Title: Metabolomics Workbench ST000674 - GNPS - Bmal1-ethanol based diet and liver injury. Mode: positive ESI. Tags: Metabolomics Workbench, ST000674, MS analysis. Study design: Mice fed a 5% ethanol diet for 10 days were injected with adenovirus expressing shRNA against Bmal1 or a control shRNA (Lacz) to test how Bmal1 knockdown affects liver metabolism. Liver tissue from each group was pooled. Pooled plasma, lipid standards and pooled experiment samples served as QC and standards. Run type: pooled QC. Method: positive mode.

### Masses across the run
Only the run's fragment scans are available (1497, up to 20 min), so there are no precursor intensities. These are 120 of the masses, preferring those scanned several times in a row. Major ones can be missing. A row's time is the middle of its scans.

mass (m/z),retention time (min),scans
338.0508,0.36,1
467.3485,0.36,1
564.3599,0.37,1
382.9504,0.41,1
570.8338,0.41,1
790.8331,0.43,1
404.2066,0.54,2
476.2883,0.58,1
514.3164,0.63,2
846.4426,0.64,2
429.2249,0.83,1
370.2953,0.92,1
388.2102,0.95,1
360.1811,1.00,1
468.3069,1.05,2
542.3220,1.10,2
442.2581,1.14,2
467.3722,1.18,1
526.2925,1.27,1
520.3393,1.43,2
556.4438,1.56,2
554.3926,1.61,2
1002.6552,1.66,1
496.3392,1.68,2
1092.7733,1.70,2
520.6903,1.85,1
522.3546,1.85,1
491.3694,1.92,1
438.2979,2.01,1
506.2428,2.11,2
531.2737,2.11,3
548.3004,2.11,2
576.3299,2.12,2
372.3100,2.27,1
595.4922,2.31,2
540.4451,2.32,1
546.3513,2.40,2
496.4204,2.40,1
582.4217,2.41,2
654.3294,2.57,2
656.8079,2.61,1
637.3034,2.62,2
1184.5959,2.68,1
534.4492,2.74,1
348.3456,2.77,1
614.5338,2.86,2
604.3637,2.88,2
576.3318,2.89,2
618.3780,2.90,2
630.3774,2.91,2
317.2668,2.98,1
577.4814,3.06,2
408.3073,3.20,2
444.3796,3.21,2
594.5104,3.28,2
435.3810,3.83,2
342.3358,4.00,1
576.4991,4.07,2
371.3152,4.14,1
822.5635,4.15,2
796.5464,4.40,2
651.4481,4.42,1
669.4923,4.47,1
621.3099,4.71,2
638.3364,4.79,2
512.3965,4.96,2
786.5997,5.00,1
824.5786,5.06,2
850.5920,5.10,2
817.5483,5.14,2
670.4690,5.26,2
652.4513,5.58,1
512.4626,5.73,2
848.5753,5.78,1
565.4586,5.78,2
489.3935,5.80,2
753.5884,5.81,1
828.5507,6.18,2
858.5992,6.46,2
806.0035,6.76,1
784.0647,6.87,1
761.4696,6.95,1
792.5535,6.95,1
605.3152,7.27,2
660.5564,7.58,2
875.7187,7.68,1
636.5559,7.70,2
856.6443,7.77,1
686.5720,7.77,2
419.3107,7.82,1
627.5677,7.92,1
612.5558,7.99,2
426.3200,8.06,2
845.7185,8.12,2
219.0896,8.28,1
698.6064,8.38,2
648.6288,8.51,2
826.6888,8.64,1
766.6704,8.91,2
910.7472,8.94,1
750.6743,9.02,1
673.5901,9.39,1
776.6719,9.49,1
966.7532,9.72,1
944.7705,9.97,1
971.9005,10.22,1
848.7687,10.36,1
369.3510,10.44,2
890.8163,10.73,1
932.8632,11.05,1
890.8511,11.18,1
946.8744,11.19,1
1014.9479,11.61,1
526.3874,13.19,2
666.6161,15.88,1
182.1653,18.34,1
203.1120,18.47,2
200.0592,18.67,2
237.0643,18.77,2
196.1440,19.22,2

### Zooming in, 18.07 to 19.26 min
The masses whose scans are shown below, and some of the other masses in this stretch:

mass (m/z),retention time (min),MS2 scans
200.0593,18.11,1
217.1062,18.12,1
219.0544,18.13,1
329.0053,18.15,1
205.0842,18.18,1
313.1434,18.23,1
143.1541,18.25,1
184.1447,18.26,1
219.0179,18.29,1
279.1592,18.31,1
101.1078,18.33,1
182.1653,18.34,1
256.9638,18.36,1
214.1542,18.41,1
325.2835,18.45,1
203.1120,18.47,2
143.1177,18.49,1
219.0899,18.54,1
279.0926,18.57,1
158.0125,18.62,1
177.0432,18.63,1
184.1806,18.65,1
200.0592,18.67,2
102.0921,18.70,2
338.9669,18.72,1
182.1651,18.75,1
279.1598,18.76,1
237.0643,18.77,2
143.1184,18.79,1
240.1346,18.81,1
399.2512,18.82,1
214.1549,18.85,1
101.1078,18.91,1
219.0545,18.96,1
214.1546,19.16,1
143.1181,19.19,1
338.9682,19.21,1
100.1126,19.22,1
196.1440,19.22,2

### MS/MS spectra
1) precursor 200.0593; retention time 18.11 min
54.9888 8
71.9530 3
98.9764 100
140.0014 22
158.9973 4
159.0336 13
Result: Likely calcium adduct ion: CaC7H14NO3+.

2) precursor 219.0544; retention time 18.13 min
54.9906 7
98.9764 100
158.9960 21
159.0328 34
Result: Likely metal adduct ion.

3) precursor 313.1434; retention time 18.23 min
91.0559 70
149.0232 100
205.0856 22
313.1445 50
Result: Fragment formulas: 205.0856 C12H13O3+, 149.0232 C8H5O3+. Likely Benzyl butyl phthalate, CCCCOC(=O)c1ccccc1C(=O)OCc1ccccc1 or a close isomer (C19H20O4, [M+H]+). Likely class: Benzene and substituted derivatives.
Ranked candidates for C19H20O4 [M+H]+: Benzyl butyl phthalate, CCCCOC(=O)c1ccccc1C(=O)OCc1ccccc1: 45% | something else: 55%

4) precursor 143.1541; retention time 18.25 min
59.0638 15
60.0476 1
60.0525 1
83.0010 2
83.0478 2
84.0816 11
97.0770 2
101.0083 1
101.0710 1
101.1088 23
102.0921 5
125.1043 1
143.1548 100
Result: Precursor loses C3H9N to 84.0816. Tentative composition C8H19N2+. The call may need more than this one scan.

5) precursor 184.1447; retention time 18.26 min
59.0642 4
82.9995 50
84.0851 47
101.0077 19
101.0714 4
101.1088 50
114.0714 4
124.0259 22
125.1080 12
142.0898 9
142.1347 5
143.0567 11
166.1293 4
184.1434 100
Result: Tentative composition C9H18N3O+. Another ion of the same compound would help confirm this.

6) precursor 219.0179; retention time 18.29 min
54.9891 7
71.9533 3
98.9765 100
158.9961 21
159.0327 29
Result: Likely metal adduct ion.

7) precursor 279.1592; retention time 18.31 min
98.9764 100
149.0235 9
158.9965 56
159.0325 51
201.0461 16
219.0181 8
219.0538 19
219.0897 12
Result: Likely calcium adduct ion: CaC10H27N2O4+.

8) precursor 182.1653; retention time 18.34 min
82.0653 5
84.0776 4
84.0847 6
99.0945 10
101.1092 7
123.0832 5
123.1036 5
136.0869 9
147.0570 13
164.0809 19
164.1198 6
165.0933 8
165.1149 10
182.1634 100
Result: Low-mass fragments fit 82.0653 C5H8N+. Formula: undetermined. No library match.

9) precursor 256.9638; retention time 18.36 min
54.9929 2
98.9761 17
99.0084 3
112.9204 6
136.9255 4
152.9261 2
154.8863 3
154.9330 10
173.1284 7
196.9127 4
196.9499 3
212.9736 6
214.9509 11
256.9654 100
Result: Likely inorganic or metal-containing ion.

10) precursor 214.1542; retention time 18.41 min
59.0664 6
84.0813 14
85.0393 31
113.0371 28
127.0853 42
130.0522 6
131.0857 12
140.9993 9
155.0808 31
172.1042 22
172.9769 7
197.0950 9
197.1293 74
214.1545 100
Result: Precursor loses C3H9N to 155.0808. Tentative composition C10H20N3O2+. The call may need more than this one scan.

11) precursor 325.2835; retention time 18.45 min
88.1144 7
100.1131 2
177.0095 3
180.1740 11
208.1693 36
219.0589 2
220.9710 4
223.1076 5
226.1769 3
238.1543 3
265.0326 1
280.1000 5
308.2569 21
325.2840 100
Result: Precursor loses NH3 to 308.2569. Tentative composition C19H37N2O2+. A better scan would help confirm this.

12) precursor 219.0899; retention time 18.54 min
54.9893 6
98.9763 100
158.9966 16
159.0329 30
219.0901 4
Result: Likely metal adduct ion.

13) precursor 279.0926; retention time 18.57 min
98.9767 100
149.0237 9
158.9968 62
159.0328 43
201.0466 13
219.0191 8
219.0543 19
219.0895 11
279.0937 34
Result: Precursor loses C6H6 to 201.0466. Ion formula C18H16OP+; adduct and structure open. Much of the strong signal is not assigned to this ion.

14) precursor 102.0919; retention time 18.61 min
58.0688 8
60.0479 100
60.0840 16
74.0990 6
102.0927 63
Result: Tentative composition C5H12NO+.

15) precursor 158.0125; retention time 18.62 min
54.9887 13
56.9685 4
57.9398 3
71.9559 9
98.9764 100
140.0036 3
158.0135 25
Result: Likely inorganic or metal-containing ion.

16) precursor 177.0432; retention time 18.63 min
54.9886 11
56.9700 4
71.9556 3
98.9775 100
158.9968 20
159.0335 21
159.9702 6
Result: Likely metal adduct ion.

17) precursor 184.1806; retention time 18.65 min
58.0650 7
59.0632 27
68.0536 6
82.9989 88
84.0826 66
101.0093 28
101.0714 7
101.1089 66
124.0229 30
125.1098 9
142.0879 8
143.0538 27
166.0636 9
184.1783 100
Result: Low-mass fragments fit 58.0650 C3H8N+. Formula: undetermined. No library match.

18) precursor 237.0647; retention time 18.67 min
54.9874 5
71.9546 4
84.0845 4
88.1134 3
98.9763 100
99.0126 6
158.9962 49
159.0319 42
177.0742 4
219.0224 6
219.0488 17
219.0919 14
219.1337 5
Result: Likely metal adduct ion.

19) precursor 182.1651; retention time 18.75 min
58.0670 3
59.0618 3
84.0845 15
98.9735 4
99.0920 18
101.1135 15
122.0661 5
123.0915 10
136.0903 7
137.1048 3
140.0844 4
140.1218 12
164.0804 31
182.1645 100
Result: Precursor loses C3H9N to 123.0915. Tentative composition C10H20N3+. The call may need more than this one scan.

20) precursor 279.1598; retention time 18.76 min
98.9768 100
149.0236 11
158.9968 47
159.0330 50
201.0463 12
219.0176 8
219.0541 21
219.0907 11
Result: Likely calcium adduct ion: CaC10H27N2O4+.

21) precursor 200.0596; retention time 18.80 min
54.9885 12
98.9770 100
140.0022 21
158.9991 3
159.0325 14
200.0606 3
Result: Likely calcium adduct ion: CaC7H14NO3+.

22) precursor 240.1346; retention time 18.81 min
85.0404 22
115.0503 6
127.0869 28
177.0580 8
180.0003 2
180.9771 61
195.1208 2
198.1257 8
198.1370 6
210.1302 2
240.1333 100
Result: Low-mass fragments fit 127.0869 C6H11N2O+, 115.0503 C4H7N2O2+, 85.0404 C3H5N2O+. Formula: undetermined. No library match.

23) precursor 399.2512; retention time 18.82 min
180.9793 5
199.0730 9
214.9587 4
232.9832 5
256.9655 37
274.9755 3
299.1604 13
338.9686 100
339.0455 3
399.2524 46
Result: Tentative composition C18H40O7P+. Much of the strong signal is not assigned to this ion.

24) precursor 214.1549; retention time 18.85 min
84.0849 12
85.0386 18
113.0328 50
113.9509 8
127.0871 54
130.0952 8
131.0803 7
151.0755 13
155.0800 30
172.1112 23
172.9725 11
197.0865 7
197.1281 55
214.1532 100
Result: Precursor loses NH3 to 197.1281. Low-mass fragments fit 127.0871 C6H11N2O+. Formula: undetermined. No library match.

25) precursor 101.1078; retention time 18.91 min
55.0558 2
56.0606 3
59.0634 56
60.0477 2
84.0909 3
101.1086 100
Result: Tentative composition C5H13N2+. May be an in-source fragment.

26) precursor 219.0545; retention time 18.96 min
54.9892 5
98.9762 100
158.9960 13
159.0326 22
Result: Likely metal adduct ion.

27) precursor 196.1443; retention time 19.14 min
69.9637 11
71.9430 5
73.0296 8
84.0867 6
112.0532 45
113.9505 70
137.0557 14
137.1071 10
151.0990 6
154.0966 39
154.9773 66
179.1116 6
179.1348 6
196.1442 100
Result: Precursor loses C3H6 to 154.0966. Tentative composition C10H18N3O+. Another ion of the same compound would help confirm this.

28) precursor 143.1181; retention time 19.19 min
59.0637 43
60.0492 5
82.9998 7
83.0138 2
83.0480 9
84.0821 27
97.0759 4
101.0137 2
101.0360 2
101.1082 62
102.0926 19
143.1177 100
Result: Precursor loses C2H2O to 101.1082. Tentative composition C7H15N2O+. The call may need more than this one scan.

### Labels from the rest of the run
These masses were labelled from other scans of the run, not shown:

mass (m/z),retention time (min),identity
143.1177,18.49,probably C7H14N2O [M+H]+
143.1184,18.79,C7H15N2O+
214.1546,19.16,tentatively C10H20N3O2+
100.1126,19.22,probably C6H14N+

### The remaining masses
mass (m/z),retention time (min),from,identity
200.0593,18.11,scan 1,probably a calcium adduct ion
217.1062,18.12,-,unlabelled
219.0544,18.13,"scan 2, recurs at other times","probably a metal adduct ion (perhaps background, or a peak's tail)"
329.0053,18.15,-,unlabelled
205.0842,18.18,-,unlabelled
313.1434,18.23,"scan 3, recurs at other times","likely Benzyl butyl phthalate or an isomer, C19H20O4 [M+H]+, usually a lab contaminant (perhaps background, or a peak's tail)"
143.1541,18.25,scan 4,tentatively C8H19N2+
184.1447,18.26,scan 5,tentatively C9H18N3O+
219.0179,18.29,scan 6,probably a metal adduct ion
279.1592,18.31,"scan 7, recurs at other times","probably a calcium adduct ion (perhaps background, or a peak's tail)"
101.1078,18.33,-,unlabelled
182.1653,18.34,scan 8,unlabelled
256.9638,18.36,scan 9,probably an inorganic or metal-containing ion
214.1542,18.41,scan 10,tentatively C10H20N3O2+
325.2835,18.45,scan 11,tentatively C19H37N2O2+
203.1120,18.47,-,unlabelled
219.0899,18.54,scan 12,probably a metal adduct ion
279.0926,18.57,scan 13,probably C18H16OP+ (the spectrum may be mixed)
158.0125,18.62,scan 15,probably an inorganic or metal-containing ion
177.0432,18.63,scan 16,probably a metal adduct ion
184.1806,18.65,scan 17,unlabelled
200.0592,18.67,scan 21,probably a calcium adduct ion
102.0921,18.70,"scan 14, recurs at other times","tentatively C5H12NO+ (perhaps background, or a peak's tail)"
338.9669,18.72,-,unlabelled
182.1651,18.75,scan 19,tentatively C10H20N3+
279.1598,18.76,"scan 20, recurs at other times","probably a calcium adduct ion (perhaps background, or a peak's tail)"
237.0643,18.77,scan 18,probably a metal adduct ion
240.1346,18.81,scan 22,unlabelled
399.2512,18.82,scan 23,tentatively C18H40O7P+ (the spectrum may be mixed)
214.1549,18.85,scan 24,unlabelled
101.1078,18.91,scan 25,tentatively C5H13N2+
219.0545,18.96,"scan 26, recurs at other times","probably a metal adduct ion (perhaps background, or a peak's tail)"
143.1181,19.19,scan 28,tentatively C7H15N2O+
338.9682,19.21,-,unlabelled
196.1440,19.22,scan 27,tentatively C10H18N3O+